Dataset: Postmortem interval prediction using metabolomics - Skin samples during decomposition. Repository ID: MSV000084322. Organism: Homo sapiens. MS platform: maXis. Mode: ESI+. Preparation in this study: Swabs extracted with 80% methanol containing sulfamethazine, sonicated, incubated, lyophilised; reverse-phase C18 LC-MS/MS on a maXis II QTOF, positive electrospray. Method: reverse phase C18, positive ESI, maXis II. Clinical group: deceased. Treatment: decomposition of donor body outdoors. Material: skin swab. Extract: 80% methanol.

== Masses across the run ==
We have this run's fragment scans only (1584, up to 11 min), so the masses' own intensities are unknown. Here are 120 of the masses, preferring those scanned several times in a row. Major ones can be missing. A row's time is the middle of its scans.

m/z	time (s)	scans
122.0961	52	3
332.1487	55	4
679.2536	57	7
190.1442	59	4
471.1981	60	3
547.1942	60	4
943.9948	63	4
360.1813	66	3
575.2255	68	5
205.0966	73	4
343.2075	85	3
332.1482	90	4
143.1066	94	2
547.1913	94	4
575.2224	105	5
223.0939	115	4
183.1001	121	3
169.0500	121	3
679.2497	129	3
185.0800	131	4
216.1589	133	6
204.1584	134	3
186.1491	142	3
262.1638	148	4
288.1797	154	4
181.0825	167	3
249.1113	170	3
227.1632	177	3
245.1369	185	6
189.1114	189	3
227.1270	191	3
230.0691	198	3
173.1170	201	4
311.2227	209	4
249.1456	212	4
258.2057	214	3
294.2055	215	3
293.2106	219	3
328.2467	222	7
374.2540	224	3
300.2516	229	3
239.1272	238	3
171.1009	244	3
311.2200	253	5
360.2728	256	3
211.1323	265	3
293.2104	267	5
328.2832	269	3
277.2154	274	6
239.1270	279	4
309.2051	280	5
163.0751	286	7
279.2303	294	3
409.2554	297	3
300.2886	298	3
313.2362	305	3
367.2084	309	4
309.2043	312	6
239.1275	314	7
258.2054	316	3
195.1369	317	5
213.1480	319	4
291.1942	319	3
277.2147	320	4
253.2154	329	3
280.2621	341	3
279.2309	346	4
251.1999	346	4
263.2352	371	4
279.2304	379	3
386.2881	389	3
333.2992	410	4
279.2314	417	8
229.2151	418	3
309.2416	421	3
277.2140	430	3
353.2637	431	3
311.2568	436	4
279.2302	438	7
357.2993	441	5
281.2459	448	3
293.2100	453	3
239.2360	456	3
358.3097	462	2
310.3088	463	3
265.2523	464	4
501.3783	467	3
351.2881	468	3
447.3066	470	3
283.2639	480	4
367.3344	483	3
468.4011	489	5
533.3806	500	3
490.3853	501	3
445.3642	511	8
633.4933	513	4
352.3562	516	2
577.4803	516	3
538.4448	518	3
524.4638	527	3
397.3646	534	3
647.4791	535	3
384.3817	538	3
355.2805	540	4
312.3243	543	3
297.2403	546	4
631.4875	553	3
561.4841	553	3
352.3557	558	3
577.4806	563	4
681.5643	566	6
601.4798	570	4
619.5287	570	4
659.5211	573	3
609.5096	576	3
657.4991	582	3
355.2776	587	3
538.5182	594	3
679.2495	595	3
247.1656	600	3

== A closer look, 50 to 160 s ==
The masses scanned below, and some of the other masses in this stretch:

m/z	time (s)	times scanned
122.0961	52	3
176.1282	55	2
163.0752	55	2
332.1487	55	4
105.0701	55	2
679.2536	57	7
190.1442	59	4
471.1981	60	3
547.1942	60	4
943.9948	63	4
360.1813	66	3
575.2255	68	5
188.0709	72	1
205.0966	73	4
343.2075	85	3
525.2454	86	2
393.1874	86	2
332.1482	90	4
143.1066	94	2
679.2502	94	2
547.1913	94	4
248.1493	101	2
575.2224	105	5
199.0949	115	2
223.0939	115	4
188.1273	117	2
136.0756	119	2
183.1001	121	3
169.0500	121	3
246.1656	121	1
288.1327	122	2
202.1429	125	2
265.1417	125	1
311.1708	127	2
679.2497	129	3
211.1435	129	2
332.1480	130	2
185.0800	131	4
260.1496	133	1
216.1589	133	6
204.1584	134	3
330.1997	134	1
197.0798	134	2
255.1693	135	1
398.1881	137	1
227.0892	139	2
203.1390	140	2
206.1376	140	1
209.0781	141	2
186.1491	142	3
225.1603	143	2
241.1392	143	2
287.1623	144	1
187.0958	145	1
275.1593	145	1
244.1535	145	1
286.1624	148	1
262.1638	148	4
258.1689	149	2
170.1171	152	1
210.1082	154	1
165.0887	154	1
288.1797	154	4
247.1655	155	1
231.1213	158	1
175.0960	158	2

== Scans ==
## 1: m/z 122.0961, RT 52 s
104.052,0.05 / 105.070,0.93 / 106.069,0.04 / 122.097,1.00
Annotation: The ion is C8H12N+. (p = 1.00).
Peak formulas, by exact mass: 122.097 C8H12N+ precursor | 105.070 C8H9+ (NH3 lost)

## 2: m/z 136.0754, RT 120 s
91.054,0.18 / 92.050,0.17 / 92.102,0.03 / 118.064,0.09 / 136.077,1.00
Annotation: The ion is C8H10NO+. (p = 1.00).
Peak formulas, by exact mass: 136.077 C8H10NO+ precursor | 118.064 C8H8N+ (H2O lost) | 92.050 C6H6N+ (C2H4O lost) | 91.054 C7H7+ (CH3NO lost)

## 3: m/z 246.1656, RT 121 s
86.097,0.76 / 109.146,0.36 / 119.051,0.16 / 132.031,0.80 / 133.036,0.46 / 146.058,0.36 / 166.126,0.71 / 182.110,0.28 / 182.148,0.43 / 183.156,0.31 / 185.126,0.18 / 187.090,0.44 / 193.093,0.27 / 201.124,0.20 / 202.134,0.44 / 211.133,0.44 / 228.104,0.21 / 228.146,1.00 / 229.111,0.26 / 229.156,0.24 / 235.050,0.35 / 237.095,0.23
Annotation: Losses from the precursor: CH2O2 + H2O to 182.148. Small ions: 86.097 C5H12N+. Often a marker: 86.097 (leucine or isoleucine immonium); isomers are possible.

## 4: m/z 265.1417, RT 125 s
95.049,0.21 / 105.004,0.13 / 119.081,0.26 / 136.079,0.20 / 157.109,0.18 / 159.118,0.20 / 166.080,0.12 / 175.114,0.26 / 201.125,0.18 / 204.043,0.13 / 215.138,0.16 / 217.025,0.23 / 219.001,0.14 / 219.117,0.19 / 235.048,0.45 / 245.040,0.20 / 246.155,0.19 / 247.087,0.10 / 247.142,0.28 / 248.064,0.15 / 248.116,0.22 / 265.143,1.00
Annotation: Ion formula probably C15H21O4+. This scan alone may not settle the call. Much of the strong signal is not assigned to this ion.

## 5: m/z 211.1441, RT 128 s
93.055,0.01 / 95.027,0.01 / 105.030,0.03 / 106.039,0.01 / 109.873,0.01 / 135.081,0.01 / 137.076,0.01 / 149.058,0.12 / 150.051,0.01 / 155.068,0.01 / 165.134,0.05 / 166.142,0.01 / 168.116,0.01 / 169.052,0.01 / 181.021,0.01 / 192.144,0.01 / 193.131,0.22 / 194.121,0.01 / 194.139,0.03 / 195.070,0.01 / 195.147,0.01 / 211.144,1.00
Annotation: The ion is C11H19N2O2+. This scan alone may not settle the call.

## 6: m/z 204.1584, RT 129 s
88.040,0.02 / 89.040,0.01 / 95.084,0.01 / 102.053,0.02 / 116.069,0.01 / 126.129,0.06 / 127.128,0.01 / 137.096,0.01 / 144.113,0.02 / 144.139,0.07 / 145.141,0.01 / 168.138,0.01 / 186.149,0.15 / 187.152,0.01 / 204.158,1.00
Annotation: Ion C10H22NO3+, likely [M+H]+ of C10H21NO3; structure open. (p = 0.98). Likely class: Carboxylic acids and derivatives.
Peak formulas, by exact mass: 204.158 C10H22NO3+ precursor | 186.149 C10H20NO2+ (H2O lost) | 168.138 C10H18NO+ (2 H2O lost) | 144.139 C8H18NO+ (C2H4O2 lost) | 126.129 C8H16N+ (C2H6O3 lost) | 95.084 C7H11+ | 89.040 C7H5+ | 88.040 C3H6NO2+

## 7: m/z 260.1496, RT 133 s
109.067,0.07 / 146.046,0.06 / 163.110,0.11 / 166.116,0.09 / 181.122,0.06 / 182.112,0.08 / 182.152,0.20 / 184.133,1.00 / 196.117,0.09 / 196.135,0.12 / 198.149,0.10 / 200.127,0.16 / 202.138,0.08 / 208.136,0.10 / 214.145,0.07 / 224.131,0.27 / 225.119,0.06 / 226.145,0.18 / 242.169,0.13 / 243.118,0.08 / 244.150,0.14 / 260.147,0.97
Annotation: Ion formula probably C12H22NO5+. (p = 0.57).
Peak formulas, by exact mass: 260.147 C12H22NO5+ precursor | 224.131 C12H18NO3+ (2 H2O lost) | 214.145 C11H20NO3+ (CH2O2 lost) | 200.127 C10H18NO3+ (C2H4O2 lost) | 198.149 C11H20NO2+ (CH2O3 lost) | 196.135 C11H18NO2+ (CH2O2 + H2O lost) | 196.117 C7H18NO5+ (C5H4 lost) | 184.133 C10H18NO2+ (C2H4O3 lost) | 181.122 C11H17O2+ (CH5NO3 lost) | 163.110 C11H15O+ | 146.046 C5H8NO4+

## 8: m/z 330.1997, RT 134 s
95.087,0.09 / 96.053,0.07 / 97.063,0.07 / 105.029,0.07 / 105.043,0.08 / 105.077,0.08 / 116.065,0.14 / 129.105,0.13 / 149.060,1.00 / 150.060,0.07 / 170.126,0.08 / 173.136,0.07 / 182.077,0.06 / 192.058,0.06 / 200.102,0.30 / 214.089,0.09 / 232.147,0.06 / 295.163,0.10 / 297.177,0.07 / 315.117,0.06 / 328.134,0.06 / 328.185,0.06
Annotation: Losses from the precursor: H2O + NH3 to 295.163. Small ions: 95.087 C7H11+.

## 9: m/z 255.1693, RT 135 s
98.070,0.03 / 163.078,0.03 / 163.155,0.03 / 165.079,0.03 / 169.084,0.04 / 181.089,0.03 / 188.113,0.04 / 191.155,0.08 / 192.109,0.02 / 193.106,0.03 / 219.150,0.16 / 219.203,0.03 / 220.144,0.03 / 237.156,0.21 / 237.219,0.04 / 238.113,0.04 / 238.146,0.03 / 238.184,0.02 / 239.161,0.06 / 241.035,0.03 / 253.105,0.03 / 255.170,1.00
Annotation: Losses from the precursor: 2 H2O to 219.150, CH2O2 + H2O to 191.155. Small ions: 163.155 C6H19N4O+.

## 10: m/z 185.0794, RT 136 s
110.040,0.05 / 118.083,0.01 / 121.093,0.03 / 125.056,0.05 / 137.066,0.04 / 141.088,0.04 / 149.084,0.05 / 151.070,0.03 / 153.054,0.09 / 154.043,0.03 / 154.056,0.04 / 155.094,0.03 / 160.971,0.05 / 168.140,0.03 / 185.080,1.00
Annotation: The ion is C9H13O4+. This scan alone may not settle the call.

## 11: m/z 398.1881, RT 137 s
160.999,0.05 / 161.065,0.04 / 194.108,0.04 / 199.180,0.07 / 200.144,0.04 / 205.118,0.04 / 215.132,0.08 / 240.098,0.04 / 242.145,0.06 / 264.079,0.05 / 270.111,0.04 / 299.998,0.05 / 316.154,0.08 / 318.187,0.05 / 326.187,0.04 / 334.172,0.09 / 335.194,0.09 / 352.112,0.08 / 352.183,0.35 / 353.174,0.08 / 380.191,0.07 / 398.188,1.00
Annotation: Losses from the precursor: CH2O2 to 352.183, CH2O2 + H2O to 334.172.

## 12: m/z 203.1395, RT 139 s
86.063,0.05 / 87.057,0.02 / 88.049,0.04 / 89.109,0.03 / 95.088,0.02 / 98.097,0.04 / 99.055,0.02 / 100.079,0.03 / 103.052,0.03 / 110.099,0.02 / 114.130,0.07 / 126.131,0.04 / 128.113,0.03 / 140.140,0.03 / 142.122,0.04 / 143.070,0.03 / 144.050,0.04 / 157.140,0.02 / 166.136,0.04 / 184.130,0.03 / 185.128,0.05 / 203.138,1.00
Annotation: Ion formula probably C9H19N2O3+. The call may need more than this one scan.

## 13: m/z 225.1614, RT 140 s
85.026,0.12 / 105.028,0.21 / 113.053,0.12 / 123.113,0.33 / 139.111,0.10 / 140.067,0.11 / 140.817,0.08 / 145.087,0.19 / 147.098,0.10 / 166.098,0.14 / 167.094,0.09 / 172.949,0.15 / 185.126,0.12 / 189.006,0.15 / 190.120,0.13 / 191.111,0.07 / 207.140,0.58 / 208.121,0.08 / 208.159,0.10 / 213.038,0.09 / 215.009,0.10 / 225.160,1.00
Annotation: Ion formula probably C12H21N2O2+. This scan alone may not settle the call. Much of the strong signal is not assigned to this ion.

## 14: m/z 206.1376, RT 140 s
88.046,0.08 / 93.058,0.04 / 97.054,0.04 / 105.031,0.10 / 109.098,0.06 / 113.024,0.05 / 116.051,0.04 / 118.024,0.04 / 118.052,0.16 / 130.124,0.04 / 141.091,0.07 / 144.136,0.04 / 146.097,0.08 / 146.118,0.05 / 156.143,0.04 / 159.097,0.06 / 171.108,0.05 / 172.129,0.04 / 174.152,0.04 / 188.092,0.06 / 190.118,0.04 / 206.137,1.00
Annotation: Ion formula probably C9H20NO4+. This scan alone may not settle the call.

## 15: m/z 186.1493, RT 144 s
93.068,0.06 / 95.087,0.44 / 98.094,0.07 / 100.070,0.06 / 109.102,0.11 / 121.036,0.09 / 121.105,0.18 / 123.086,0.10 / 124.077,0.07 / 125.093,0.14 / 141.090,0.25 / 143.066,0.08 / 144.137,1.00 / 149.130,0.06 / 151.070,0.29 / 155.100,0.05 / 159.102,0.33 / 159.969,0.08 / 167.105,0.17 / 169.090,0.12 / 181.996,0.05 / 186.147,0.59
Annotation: Ion formula probably C10H20NO2+. This scan alone may not settle the call.

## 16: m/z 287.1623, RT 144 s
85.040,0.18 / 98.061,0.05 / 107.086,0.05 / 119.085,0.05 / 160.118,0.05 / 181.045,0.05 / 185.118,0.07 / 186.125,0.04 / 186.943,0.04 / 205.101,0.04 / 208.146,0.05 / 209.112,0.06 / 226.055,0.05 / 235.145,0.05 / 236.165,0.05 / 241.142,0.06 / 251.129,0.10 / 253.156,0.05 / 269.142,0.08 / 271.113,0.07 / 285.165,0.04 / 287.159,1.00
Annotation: Small ions: 107.086 C8H11+, 85.040 C3H5N2O+.

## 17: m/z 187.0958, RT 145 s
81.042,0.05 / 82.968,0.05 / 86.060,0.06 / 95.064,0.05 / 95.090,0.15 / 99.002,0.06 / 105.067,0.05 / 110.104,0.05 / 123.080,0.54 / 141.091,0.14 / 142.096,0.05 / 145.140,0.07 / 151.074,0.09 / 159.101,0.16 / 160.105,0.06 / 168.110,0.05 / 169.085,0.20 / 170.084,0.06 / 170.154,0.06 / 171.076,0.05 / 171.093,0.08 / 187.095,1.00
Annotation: Ion C9H15O4+, likely [M+H]+ of C9H14O4; structure open. (p = 0.90).
Peak formulas, by exact mass: 187.095 C9H15O4+ precursor | 169.085 C9H13O3+ (H2O lost) | 159.101 C8H15O3+ (CO lost) | 151.074 C9H11O2+ (2 H2O lost) | 141.091 C8H13O2+ (CH2O2 lost) | 123.080 C8H11O+ (CH2O2 + H2O lost)

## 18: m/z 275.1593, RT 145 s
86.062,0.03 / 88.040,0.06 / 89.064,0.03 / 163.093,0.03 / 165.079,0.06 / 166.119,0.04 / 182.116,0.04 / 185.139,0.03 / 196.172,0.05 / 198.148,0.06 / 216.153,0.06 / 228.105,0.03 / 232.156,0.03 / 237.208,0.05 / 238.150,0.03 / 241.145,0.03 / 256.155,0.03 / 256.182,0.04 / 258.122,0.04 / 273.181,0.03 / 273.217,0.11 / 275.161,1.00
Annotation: Losses from the precursor: HNCO to 232.156. Small ions: 88.040 C3H6NO2+.

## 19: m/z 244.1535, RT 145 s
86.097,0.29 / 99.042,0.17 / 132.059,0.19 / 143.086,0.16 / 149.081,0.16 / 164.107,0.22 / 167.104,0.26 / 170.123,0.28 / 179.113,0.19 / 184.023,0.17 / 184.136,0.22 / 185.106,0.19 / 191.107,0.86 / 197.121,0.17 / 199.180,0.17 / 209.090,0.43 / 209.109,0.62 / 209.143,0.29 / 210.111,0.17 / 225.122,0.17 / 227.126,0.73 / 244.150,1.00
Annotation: Losses from the precursor: NH3 to 227.126. Small ions: 86.097 C5H12N+. Often a marker: 86.097 (leucine or isoleucine immonium); isomers are possible.

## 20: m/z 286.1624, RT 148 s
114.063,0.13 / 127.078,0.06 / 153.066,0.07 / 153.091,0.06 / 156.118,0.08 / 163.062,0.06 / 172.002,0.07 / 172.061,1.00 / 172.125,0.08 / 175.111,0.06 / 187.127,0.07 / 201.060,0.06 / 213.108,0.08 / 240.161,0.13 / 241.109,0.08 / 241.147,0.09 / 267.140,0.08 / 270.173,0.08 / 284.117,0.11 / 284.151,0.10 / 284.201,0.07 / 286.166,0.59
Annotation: Ion C14H24NO5+, likely [M+H]+ of C14H23NO5; structure open. (p = 0.89). Likely class: Carboxylic acids and derivatives. This scan alone may not settle the call.
Peak formulas, by exact mass: 286.166 C14H24NO5+ precursor | 241.109 C12H17O5+ (C2H7N lost) | 240.161 C13H22NO3+ (CH2O2 lost) | 175.111 C12H15O+ | 172.061 C7H10NO4+ | 163.062 C6H11O5+ | 153.091 C9H13O2+

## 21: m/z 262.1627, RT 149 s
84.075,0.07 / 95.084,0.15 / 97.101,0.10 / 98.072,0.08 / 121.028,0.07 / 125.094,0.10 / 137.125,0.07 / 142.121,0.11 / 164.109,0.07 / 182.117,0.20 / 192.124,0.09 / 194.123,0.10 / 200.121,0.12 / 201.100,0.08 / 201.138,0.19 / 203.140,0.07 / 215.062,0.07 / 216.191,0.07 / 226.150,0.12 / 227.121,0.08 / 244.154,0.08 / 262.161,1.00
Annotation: Losses from the precursor: H2O to 244.154. Candidate ion formulas, none certain: C12H24NO5+, score 0.60. Top candidate: [M+H]+ of C12H23NO5. Under C12H24NO5+: peaks explained: 244.154 C12H22NO4+, 192.124 C8H18NO4+, 182.117 C10H16NO2+, 121.028 C7H5O2+, 97.101 C7H13+, 95.084 C7H11+.

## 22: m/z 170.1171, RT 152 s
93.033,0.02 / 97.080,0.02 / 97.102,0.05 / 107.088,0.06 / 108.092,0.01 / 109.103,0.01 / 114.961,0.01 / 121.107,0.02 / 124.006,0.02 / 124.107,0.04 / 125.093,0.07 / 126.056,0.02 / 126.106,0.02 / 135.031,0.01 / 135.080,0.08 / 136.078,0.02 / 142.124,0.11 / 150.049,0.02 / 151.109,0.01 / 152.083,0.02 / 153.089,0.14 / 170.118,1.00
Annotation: The ion is C9H16NO2+. This scan alone may not settle the call.

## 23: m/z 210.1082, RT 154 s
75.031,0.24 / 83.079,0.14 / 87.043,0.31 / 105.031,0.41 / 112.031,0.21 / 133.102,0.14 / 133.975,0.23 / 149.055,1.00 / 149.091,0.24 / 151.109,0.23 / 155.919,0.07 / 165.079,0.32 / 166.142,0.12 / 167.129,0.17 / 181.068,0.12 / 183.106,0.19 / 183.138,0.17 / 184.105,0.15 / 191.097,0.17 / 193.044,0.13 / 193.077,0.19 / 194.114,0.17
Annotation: Small ions: 149.091 C5H13N2O3+, 133.102 C10H13+, 87.043 C4H7O2+.

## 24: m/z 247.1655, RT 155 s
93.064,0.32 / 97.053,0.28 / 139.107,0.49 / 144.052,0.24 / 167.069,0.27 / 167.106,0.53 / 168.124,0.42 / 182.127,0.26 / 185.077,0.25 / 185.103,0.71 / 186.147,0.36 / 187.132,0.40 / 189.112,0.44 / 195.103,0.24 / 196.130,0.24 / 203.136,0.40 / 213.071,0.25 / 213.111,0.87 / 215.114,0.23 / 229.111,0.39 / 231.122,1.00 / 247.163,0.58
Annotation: Not annotated.

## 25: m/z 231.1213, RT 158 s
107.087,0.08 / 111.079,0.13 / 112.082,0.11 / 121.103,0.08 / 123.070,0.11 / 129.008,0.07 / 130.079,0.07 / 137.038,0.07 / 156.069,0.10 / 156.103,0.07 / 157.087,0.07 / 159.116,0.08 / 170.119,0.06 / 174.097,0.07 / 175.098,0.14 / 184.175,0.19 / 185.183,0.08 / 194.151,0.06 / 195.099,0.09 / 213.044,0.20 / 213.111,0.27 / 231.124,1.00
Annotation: Ion formula probably C11H19O5+. This scan alone may not settle the call.

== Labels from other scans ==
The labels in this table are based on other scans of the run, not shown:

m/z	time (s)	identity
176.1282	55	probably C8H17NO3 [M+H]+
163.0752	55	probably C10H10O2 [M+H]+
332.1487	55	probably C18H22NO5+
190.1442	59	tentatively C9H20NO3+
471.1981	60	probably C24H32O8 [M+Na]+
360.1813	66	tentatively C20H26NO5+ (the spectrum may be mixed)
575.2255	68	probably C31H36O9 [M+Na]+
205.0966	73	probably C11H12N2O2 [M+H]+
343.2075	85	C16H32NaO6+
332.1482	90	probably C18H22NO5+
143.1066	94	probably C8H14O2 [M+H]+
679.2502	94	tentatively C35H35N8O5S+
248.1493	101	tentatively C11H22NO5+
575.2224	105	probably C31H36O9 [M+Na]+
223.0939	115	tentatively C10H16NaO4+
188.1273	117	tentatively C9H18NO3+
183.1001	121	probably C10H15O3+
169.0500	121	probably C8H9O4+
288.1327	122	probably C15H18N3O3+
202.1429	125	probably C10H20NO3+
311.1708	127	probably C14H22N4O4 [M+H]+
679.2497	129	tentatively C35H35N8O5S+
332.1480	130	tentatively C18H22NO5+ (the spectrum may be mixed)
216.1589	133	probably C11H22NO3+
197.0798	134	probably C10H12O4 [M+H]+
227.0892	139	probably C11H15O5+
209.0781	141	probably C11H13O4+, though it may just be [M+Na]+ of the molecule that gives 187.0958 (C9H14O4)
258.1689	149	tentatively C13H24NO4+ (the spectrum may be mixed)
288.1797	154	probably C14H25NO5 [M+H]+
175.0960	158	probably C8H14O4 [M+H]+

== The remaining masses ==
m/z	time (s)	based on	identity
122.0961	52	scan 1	C8H12N+
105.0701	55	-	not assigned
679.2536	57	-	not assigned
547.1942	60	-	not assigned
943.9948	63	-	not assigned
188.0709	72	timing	probably [M+H-NH3]+ of the molecule that gives 205.0966 (C11H12N2O2)
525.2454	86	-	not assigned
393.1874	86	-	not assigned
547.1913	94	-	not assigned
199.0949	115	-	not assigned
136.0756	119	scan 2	C8H10NO+
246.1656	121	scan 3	not assigned
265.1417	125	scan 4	tentatively C15H21O4+ (the spectrum may be mixed)
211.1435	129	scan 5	probably C11H19N2O2+
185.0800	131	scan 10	probably C9H13O4+
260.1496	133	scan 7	tentatively C12H22NO5+
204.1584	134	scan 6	probably C10H21NO3 [M+H]+
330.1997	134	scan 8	not assigned
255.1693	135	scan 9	not assigned
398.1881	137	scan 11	not assigned
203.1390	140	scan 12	tentatively C9H19N2O3+
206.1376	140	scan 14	tentatively C9H20NO4+
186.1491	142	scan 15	tentatively C10H20NO2+
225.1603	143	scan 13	tentatively C12H21N2O2+ (the spectrum may be mixed)
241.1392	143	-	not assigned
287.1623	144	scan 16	not assigned
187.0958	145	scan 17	probably C9H14O4 [M+H]+
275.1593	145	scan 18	not assigned
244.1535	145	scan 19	not assigned
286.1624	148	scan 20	probably C14H23NO5 [M+H]+
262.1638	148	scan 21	not assigned
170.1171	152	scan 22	probably C9H16NO2+
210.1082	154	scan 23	not assigned
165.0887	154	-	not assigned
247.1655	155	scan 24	not assigned
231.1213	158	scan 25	tentatively C11H19O5+

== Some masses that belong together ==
- At 73 s, 2 masses probably come from one molecule, C11H12N2O2: 205.0966 [M+H]+ and 188.0709 [M+H-NH3]+.